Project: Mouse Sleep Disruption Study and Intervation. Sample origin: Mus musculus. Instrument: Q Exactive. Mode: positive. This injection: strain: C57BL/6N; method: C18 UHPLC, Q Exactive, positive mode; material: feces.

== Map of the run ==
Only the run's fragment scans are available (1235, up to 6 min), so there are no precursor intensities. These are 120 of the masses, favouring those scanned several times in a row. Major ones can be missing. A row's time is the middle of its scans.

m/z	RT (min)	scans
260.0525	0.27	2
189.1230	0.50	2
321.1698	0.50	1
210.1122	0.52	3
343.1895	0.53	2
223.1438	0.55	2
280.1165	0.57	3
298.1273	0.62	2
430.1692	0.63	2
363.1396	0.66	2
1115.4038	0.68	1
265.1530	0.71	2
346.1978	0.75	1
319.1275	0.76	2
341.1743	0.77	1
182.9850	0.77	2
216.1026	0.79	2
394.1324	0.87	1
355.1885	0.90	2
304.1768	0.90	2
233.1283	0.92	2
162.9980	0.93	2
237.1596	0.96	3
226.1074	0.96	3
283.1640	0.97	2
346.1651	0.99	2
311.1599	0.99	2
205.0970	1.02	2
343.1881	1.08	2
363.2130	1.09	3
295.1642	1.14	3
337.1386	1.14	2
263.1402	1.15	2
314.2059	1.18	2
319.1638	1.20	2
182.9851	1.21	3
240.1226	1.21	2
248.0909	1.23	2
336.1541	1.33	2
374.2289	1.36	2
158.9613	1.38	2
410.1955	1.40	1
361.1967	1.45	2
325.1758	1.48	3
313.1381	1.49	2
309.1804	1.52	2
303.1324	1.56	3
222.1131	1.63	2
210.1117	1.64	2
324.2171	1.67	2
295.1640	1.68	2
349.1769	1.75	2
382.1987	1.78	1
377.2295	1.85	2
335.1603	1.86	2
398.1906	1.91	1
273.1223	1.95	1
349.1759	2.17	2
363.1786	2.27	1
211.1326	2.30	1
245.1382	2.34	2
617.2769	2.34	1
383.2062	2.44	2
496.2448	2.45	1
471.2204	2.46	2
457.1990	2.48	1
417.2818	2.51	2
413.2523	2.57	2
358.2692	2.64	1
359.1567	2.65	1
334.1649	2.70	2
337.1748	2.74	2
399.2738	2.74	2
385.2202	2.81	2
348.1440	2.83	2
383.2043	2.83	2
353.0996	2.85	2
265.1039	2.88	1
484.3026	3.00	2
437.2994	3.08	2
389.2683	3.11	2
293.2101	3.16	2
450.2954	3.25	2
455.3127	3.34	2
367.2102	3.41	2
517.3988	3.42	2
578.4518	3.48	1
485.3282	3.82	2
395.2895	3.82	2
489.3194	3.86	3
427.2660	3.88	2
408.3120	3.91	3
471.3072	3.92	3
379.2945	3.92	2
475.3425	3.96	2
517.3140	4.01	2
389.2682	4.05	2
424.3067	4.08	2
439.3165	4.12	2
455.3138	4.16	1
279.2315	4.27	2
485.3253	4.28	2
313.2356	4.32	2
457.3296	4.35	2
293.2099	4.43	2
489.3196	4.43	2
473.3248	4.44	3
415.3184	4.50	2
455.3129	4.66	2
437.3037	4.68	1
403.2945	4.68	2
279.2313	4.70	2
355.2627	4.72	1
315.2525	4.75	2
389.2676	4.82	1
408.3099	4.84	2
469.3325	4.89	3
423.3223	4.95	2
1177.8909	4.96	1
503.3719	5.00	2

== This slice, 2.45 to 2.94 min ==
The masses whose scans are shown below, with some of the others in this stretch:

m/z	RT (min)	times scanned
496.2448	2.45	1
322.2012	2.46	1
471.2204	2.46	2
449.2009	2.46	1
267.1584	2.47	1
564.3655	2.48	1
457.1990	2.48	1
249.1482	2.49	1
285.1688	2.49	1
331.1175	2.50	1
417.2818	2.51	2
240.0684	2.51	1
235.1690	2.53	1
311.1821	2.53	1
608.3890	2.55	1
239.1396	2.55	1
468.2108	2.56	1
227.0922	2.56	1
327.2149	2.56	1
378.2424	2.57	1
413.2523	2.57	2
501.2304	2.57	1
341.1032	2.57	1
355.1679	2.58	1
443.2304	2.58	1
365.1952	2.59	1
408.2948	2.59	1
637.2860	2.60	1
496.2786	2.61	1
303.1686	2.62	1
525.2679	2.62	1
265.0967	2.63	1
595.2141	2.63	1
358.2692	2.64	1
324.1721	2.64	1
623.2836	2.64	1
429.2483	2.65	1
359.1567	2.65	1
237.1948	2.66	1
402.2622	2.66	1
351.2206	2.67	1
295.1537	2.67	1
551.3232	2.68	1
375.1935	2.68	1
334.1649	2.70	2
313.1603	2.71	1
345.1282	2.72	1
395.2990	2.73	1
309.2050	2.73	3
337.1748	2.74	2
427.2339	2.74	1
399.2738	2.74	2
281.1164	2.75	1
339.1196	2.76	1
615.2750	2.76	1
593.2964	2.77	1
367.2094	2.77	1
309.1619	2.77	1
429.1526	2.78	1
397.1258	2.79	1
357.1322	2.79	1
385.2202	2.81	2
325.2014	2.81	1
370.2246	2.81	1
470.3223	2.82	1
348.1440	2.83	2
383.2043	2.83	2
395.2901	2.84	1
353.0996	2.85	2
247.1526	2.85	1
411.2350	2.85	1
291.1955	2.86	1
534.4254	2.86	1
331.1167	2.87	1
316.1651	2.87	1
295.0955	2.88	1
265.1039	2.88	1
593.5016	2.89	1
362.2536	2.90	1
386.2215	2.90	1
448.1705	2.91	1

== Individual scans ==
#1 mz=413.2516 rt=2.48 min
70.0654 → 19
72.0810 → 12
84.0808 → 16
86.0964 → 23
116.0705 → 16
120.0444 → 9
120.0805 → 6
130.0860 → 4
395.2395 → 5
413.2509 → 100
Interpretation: Small ions: 120.0805 C8H10N+, 116.0705 C5H10NO2+, 86.0964 C5H12N+, 84.0808 C5H10N+, 72.0810 C4H10N+, 70.0654 C4H8N+. Possible markers: 120.0805 (phenylalanine immonium), 86.0964 (leucine or isoleucine immonium), 84.0808 (lysine or pipecolate immonium).

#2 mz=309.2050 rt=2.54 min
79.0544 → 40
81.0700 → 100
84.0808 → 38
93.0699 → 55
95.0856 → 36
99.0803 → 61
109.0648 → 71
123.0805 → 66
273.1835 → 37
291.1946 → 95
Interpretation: Precursor loses H2O to 291.1946, 2 H2O to 273.1835. Small ions: 95.0856 C7H11+, 93.0699 C7H9+, 84.0808 C5H10N+, 81.0700 C6H9+, 79.0544 C6H7+. Possible markers: 84.0808 (lysine or pipecolate immonium).

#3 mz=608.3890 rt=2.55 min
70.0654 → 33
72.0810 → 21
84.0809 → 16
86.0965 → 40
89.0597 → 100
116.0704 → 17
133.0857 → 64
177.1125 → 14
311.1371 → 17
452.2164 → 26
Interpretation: Tentative composition C26H58NO14+. Estimated probability 0.78.
Peaks:
311.1371 C15H21NO6+•
177.1125 C8H17O4+
133.0857 C6H13O3+
89.0597 C4H9O2+

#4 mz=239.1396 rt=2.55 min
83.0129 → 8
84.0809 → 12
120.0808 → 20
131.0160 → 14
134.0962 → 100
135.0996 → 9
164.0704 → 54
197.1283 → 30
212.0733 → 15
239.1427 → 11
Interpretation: Ion C12H19N2O3+, likely [M+H]+ of C12H18N2O3; structure open. Estimated probability 0.89. Class: Carboxylic acids and derivatives. This scan alone may not settle the call.
Ranked candidates for C12H18N2O3 [M+H]+:
CC(=O)NC(CCCCn1cccc1)C(=O)O (in silico) (16%)
not listed (84%)
Peaks:
197.1283 C10H17N2O2+ (C2H2O lost)
164.0704 C9H10NO2+ (C3H9NO lost)
134.0962 C9H12N+ (C3H7NO3 lost)
120.0808 C8H10N+ (C4H9NO3 lost)
84.0809 C5H10N+ (C7H9NO3 lost)
83.0129 C4H3O2+ (C8H16N2O lost)

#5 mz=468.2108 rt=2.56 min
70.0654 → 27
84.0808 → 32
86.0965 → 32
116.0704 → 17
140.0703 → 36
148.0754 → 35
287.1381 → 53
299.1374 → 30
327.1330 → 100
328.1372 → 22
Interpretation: Tentative composition C23H31N3NaO6+. This ion alone may not settle the call. Estimated probability 0.61.
Peaks:
148.0754 C9H10NO+
140.0703 C7H10NO2+
116.0704 C5H10NO2+
86.0965 C5H12N+
84.0808 C5H10N+
70.0654 C4H8N+

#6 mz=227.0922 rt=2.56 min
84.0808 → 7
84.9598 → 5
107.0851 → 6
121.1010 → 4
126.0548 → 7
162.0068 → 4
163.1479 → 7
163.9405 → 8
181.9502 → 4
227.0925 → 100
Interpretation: Small ions: 121.1010 C9H13+, 107.0851 C8H11+, 84.0808 C5H10N+. Possible markers: 84.0808 (lysine or pipecolate immonium).

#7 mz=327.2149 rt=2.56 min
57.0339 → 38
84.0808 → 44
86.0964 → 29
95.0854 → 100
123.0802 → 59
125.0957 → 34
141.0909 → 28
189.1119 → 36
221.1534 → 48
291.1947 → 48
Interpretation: Precursor loses 2 H2O to 291.1947. Small ions: 95.0854 C7H11+, 86.0964 C5H12N+, 84.0808 C5H10N+, 57.0339 C3H5O+. Possible markers: 86.0964 (leucine or isoleucine immonium), 84.0808 (lysine or pipecolate immonium).

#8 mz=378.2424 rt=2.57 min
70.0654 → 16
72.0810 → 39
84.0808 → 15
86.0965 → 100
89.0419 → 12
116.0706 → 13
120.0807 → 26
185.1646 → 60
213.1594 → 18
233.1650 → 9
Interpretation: Formula candidates: C17H36N3O4S+ 0.10. Small ions: 120.0807 C8H10N+, 116.0706 C5H10NO2+, 86.0965 C5H12N+, 84.0808 C5H10N+, 72.0810 C4H10N+, 70.0654 C4H8N+. Possible markers: 120.0807 (phenylalanine immonium), 86.0965 (leucine or isoleucine immonium), 70.0654 (proline immonium).

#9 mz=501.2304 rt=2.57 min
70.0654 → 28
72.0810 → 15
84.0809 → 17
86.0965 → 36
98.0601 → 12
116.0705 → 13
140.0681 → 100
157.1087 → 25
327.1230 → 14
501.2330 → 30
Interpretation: Small ions: 116.0705 C5H10NO2+, 86.0965 C5H12N+, 84.0809 C5H10N+, 72.0810 C4H10N+, 70.0654 C4H8N+. Possible markers: 86.0965 (leucine or isoleucine immonium), 84.0809 (lysine or pipecolate immonium), 70.0654 (proline immonium).

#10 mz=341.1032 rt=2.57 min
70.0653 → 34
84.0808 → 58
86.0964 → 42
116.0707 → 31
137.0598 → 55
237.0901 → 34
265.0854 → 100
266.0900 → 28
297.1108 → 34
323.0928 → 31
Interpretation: Precursor loses H2O to 323.0928. Small ions: 116.0707 C5H10NO2+, 86.0964 C5H12N+, 84.0808 C5H10N+, 70.0653 C4H8N+. Possible markers: 86.0964 (leucine or isoleucine immonium), 84.0808 (lysine or pipecolate immonium), 70.0653 (proline immonium).

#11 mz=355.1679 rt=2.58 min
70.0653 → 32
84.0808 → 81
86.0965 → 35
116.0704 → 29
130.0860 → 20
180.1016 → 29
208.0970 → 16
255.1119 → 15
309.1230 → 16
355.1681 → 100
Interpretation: Formula candidates: C17H27N2O4S+ 0.27. Small ions: 116.0704 C5H10NO2+, 86.0965 C5H12N+, 84.0808 C5H10N+, 70.0653 C4H8N+. Possible markers: 86.0965 (leucine or isoleucine immonium), 84.0808 (lysine or pipecolate immonium), 70.0653 (proline immonium).

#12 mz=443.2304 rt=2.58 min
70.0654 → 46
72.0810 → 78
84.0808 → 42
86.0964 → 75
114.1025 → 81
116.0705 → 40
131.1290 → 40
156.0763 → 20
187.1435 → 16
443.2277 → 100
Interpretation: Small ions: 156.0763 C6H10N3O2+, 131.1290 C5H15N4+, 116.0705 C5H10NO2+, 86.0964 C5H12N+, 84.0808 C5H10N+, 72.0810 C4H10N+, 70.0654 C4H8N+. Possible markers: 86.0964 (leucine or isoleucine immonium), 84.0808 (lysine or pipecolate immonium), 70.0654 (proline immonium).

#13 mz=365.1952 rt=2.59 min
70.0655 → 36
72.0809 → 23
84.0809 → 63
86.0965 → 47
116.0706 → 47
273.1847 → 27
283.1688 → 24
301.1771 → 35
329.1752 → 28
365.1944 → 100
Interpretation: Formula candidates: C21H25N4O2+ 0.10. Precursor loses 2 H2O to 329.1752. Small ions: 116.0706 C5H10NO2+, 86.0965 C5H12N+, 84.0809 C5H10N+, 72.0809 C4H10N+, 70.0655 C4H8N+. Possible markers: 86.0965 (leucine or isoleucine immonium), 84.0809 (lysine or pipecolate immonium), 70.0655 (proline immonium).

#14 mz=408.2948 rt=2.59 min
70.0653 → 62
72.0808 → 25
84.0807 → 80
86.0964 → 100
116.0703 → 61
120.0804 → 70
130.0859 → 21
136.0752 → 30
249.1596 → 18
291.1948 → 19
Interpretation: Formula candidates: C20H42NO7+ 0.67. Small ions: 120.0804 C8H10N+, 116.0703 C5H10NO2+, 86.0964 C5H12N+, 84.0807 C5H10N+, 72.0808 C4H10N+, 70.0653 C4H8N+. Possible markers: 120.0804 (phenylalanine immonium), 86.0964 (leucine or isoleucine immonium), 84.0807 (lysine or pipecolate immonium).

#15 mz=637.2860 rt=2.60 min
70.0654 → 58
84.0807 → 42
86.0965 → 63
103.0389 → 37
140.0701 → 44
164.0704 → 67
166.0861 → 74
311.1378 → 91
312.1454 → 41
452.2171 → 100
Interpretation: Tentative composition C33H41N4O9+. Estimated probability 0.74.
Peaks:
452.2171 C25H30N3O5+ (C8H11NO4 lost)
312.1454 C15H22NO6+
311.1378 C18H19N2O3+
166.0861 C9H12NO2+
164.0704 C9H10NO2+
140.0701 C7H10NO2+
103.0389 C4H7O3+
86.0965 C5H12N+
84.0807 C5H10N+
70.0654 C4H8N+

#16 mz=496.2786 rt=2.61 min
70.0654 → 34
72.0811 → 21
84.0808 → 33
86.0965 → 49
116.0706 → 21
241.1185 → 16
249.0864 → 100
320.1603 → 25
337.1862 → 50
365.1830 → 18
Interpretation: Small ions: 116.0706 C5H10NO2+, 86.0965 C5H12N+, 84.0808 C5H10N+, 72.0811 C4H10N+, 70.0654 C4H8N+. Possible markers: 86.0965 (leucine or isoleucine immonium), 84.0808 (lysine or pipecolate immonium), 70.0654 (proline immonium).

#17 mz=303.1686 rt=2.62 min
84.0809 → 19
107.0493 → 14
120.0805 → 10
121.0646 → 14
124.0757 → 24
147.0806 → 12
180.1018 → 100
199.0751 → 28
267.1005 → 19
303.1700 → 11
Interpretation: Tentative composition C17H23N2O3+. This scan alone may not settle the call. Estimated probability 0.89.
Peaks:
303.1700 C17H23N2O3+ precursor
199.0751 C13H11O2+ (C4H12N2O lost)
180.1018 C10H14NO2+ (C7H9NO lost)
147.0806 C10H11O+ (C7H12N2O2 lost)
124.0757 C7H10NO+ (C10H13NO2 lost)
121.0646 C8H9O+ (C9H14N2O2 lost)
120.0805 C8H10N+ (C9H13NO3 lost)
107.0493 C7H7O+ (C10H16N2O2 lost)
84.0809 C5H10N+

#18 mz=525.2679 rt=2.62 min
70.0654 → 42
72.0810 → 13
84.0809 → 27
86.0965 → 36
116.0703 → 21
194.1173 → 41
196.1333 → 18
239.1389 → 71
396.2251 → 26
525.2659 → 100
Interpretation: Formula candidates: C28H37N4O6+ 0.11. Precursor loses C5H7NO3 to 396.2251. Small ions: 116.0703 C5H10NO2+, 86.0965 C5H12N+, 84.0809 C5H10N+, 72.0810 C4H10N+, 70.0654 C4H8N+. Possible markers: 86.0965 (leucine or isoleucine immonium), 84.0809 (lysine or pipecolate immonium), 70.0654 (proline immonium).

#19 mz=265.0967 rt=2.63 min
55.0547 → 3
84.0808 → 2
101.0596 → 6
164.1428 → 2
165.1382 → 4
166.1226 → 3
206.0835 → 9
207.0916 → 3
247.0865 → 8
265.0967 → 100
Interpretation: Ion C16H13N2O2+, likely [M+H]+ of C16H12N2O2; structure open. Estimated probability 0.82.
Ranked candidates for C16H12N2O2 [M+H]+:
Perlolyrine, OCc1ccc(-c2nccc3c2[nH]c2ccccc23)o1 (32%)
[2-(9H-pyrido[3,4-b]indol-1-yl)furan-3-yl]methanol, OCc1ccoc1-c1nccc2c1[nH]c1ccccc12 (16%)
OCc1ccc(-c2nccc3[nH]c4ccccc4c23)o1 (6%)
not listed (46%)
Peaks:
265.0967 C16H13N2O2+ precursor
247.0865 C16H11N2O+ (H2O lost)
207.0916 C14H11N2+ (C2H2O2 lost)
206.0835 C14H10N2+•
55.0547 C4H7+

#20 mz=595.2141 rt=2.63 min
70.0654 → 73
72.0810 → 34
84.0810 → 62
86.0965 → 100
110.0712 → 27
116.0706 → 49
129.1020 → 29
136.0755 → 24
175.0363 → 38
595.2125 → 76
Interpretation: Small ions: 116.0706 C5H10NO2+, 86.0965 C5H12N+, 84.0810 C5H10N+, 72.0810 C4H10N+, 70.0654 C4H8N+. Possible markers: 86.0965 (leucine or isoleucine immonium), 84.0810 (lysine or pipecolate immonium), 70.0654 (proline immonium).

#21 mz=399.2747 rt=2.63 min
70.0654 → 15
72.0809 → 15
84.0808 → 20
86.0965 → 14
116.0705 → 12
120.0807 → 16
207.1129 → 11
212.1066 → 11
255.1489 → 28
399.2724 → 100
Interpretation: Formula candidates: C23H35N4O2+ 0.25. Small ions: 120.0807 C8H10N+, 116.0705 C5H10NO2+, 86.0965 C5H12N+, 84.0808 C5H10N+, 72.0809 C4H10N+, 70.0654 C4H8N+. Possible markers: 120.0807 (phenylalanine immonium), 86.0965 (leucine or isoleucine immonium), 84.0808 (lysine or pipecolate immonium).

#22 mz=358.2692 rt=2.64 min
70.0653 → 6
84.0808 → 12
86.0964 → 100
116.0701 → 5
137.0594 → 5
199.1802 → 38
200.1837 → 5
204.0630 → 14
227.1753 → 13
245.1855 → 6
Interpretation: [M+H]+ of C18H35N3O4; a weak lead is Leu-Leu-Ile, CCC(C)C(NC(=O)C(CC(C)C)NC(=O)C(N)CC(C)C)C(=O)O or something close to it. Estimated probability 0.51.
Peaks:
245.1855 C12H25N2O3+ (C6H11NO lost)
227.1753 C12H23N2O2+ (C6H13NO2 lost)
199.1802 C11H23N2O+ (C7H13NO3 lost)
137.0594 C8H9O2+
116.0701 C5H10NO2+
86.0964 C5H12N+
84.0808 C5H10N+
70.0653 C4H8N+

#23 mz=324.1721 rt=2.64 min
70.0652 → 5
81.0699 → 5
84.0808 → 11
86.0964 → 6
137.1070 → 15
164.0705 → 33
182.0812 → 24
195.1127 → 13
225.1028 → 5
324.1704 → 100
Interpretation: Small ions: 137.1070 C8H13N2+, 86.0964 C5H12N+, 84.0808 C5H10N+, 81.0699 C6H9+, 70.0652 C4H8N+. Possible markers: 86.0964 (leucine or isoleucine immonium), 84.0808 (lysine or pipecolate immonium), 70.0652 (proline immonium).

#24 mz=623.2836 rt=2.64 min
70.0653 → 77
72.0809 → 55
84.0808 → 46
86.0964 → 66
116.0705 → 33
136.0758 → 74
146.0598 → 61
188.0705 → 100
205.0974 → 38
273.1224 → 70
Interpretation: Tentative composition C31H39N6O8+. Estimated probability 0.76.
Peaks:
273.1224 C15H17N2O3+
205.0974 C11H13N2O2+
188.0705 C11H10NO2+
146.0598 C9H8NO+
136.0758 C8H10NO+
116.0705 C5H10NO2+
86.0964 C5H12N+
84.0808 C5H10N+
72.0809 C4H10N+
70.0653 C4H8N+

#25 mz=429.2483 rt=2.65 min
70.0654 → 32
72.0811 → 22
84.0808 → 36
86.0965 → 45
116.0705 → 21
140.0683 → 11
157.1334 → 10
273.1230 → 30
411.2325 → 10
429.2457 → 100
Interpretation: Formula candidates: C23H33N4O4+ 0.12. Small ions: 116.0705 C5H10NO2+, 86.0965 C5H12N+, 84.0808 C5H10N+, 72.0811 C4H10N+, 70.0654 C4H8N+. Possible markers: 86.0965 (leucine or isoleucine immonium), 84.0808 (lysine or pipecolate immonium), 70.0654 (proline immonium).

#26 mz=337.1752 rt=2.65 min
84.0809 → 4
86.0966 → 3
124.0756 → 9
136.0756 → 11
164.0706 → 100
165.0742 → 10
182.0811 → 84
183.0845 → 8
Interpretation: Ion C17H25N2O5+, likely [M+H]+ of C17H24N2O5; structure open. This scan alone may not settle the call. Estimated probability 0.80.
Peaks:
182.0811 C9H12NO3+ (C8H13NO2 lost)
164.0706 C9H10NO2+ (C8H15NO3 lost)
136.0756 C8H10NO+
124.0756 C7H10NO+
84.0809 C5H10N+

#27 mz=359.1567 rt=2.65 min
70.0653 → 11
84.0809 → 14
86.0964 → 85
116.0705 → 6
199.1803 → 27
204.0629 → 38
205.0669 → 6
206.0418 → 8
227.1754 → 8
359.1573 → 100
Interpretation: Elutes with scan 26, and together they fit one molecule, C17H24N2O5, as [M+H]+ there and [M+Na]+ here. The ion is then C17H24N2NaO5+.
Peaks:
359.1573 C17H24N2NaO5+ precursor
206.0418 C8H9NNaO4+ (C9H15NO lost)
204.0629 C9H11NNaO3+ (C8H13NO2 lost)
116.0705 C5H10NO2+
86.0964 C5H12N+
84.0809 C5H10N+
70.0653 C4H8N+

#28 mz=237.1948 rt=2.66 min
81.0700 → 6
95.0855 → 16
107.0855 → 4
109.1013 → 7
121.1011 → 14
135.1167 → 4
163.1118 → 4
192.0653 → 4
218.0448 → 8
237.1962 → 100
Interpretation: Small ions: 135.1167 C10H15+, 121.1011 C9H13+, 109.1013 C8H13+, 107.0855 C8H11+, 95.0855 C7H11+, 81.0700 C6H9+.

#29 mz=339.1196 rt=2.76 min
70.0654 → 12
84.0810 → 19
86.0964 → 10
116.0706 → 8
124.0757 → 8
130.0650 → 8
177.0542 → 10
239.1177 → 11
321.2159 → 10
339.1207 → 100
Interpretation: Small ions: 130.0650 C9H8N+, 116.0706 C5H10NO2+, 86.0964 C5H12N+, 84.0810 C5H10N+, 70.0654 C4H8N+. Possible markers: 130.0650 (indole methylene), 86.0964 (leucine or isoleucine immonium), 84.0810 (lysine or pipecolate immonium).

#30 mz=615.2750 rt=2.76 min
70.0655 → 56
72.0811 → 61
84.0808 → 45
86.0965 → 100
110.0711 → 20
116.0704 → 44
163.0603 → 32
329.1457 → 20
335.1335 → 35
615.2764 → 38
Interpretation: Small ions: 116.0704 C5H10NO2+, 86.0965 C5H12N+, 84.0808 C5H10N+, 72.0811 C4H10N+, 70.0655 C4H8N+. Possible markers: 86.0965 (leucine or isoleucine immonium), 84.0808 (lysine or pipecolate immonium), 70.0655 (proline immonium).

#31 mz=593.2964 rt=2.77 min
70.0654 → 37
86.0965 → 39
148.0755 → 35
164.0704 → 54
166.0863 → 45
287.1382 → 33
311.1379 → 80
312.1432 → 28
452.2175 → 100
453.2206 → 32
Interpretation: Ion C32H41N4O7+, likely [M+H]+ of C32H40N4O7; structure open. Estimated probability 0.84. Class: Tetrapyrroles and derivatives.
Peaks:
452.2175 C25H30N3O5+ (C7H11NO2 lost)
311.1379 C18H19N2O3+
287.1382 C16H19N2O3+
166.0863 C9H12NO2+
164.0704 C9H10NO2+
148.0755 C9H10NO+
86.0965 C5H12N+
70.0654 C4H8N+

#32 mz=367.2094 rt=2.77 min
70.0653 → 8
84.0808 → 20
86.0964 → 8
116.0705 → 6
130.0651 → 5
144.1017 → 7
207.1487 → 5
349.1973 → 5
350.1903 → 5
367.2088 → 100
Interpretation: Small ions: 130.0651 C9H8N+, 116.0705 C5H10NO2+, 86.0964 C5H12N+, 84.0808 C5H10N+, 70.0653 C4H8N+. Possible markers: 130.0651 (indole methylene), 86.0964 (leucine or isoleucine immonium), 84.0808 (lysine or pipecolate immonium).

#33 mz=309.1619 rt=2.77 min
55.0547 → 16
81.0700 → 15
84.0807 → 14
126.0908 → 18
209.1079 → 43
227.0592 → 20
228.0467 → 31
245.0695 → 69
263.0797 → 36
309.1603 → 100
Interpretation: Small ions: 84.0807 C5H10N+, 81.0700 C6H9+, 55.0547 C4H7+. Possible markers: 84.0807 (lysine or pipecolate immonium).

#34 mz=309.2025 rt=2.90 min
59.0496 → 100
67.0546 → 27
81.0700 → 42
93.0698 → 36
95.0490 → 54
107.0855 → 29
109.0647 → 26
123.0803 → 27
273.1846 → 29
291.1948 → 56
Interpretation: Small ions: 107.0855 C8H11+, 93.0698 C7H9+, 81.0700 C6H9+, 67.0546 C5H7+, 59.0496 C3H7O+.

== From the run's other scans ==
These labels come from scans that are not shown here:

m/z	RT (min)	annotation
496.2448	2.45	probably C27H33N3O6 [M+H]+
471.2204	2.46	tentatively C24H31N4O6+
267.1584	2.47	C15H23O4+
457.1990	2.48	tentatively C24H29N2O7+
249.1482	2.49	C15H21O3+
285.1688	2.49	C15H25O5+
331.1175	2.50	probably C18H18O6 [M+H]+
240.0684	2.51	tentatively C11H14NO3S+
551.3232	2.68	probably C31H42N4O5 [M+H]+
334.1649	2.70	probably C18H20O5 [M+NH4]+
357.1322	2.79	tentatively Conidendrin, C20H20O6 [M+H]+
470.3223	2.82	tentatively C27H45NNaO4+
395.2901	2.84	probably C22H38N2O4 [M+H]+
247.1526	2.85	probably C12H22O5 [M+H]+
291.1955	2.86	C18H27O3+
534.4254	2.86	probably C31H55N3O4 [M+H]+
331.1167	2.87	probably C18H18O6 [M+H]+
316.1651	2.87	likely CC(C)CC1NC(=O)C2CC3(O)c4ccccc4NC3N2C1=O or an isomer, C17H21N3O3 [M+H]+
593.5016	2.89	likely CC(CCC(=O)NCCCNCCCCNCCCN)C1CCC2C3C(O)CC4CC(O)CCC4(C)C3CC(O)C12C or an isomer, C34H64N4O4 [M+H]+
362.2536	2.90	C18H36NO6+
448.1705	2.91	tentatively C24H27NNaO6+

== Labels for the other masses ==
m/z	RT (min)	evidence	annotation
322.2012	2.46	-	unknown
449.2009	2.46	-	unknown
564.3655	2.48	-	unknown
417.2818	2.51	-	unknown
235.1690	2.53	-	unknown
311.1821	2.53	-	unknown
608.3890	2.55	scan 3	tentatively C26H58NO14+
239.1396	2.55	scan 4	probably C12H18N2O3 [M+H]+
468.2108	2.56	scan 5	tentatively C23H31N3NaO6+
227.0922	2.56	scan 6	unknown
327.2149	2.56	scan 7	unknown
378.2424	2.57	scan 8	unknown
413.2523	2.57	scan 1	unknown
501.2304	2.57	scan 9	unknown
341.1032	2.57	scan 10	unknown
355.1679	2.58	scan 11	unknown
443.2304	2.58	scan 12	unknown
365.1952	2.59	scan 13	unknown
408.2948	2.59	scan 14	unknown
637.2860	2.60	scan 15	tentatively C33H41N4O9+
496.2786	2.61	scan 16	unknown
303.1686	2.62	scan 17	tentatively C17H23N2O3+
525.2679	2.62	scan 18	unknown
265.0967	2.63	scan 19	probably C16H12N2O2 [M+H]+
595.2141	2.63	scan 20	unknown
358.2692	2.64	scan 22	tentatively Leu-Leu-Ile or an isomer, C18H35N3O4 [M+H]+
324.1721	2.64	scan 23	unknown
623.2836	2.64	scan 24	tentatively C31H39N6O8+
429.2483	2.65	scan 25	unknown
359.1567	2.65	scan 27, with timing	probably [M+Na]+ of the molecule that gives 337.1748 (C17H24N2O5)
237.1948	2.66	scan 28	unknown
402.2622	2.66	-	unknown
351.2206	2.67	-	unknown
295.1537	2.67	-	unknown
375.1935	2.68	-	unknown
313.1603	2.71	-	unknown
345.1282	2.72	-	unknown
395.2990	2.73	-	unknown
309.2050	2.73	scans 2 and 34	unknown
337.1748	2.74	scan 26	probably C17H24N2O5 [M+H]+
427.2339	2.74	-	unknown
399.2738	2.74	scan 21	unknown
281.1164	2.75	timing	probably [M+H-2H2O]+ of the molecule that gives 334.1649 (C18H20O5)
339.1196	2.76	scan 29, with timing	probably [M+Na]+ of the molecule that gives 334.1649 (C18H20O5)
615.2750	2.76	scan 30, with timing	probably [M+Na]+ of the molecule that gives 593.2964 (C32H40N4O7)
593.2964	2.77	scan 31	probably C32H40N4O7 [M+H]+
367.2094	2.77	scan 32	unknown
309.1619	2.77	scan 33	unknown
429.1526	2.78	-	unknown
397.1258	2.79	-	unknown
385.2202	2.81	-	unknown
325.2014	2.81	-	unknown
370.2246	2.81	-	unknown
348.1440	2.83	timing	probably [M+NH4]+ of the molecule that gives 331.1167 (C18H18O6)
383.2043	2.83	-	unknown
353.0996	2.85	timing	probably [M+Na]+ of the molecule that gives 331.1167 (C18H18O6)
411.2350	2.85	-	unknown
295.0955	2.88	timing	probably [M+H-2H2O]+ of the molecule that gives 331.1167 (C18H18O6)
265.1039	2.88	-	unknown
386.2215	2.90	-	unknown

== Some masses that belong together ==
- At 2.70 min, 3 masses probably come from one molecule, C18H20O5: 334.1649 [M+NH4]+, 339.1196 [M+Na]+ and 281.1164 [M+H-2H2O]+.
- At 2.74 min, 2 masses probably come from one molecule, C17H24N2O5: 337.1748 [M+H]+ and 359.1567 [M+Na]+.
- At 2.77 min, 2 masses probably come from one molecule, C32H40N4O7: 593.2964 [M+H]+ and 615.2750 [M+Na]+.
- At 2.87 min, 4 masses probably come from one molecule, C18H18O6: 331.1167 [M+H]+, 353.0996 [M+Na]+, 348.1440 [M+NH4]+ and 295.0955 [M+H-2H2O]+.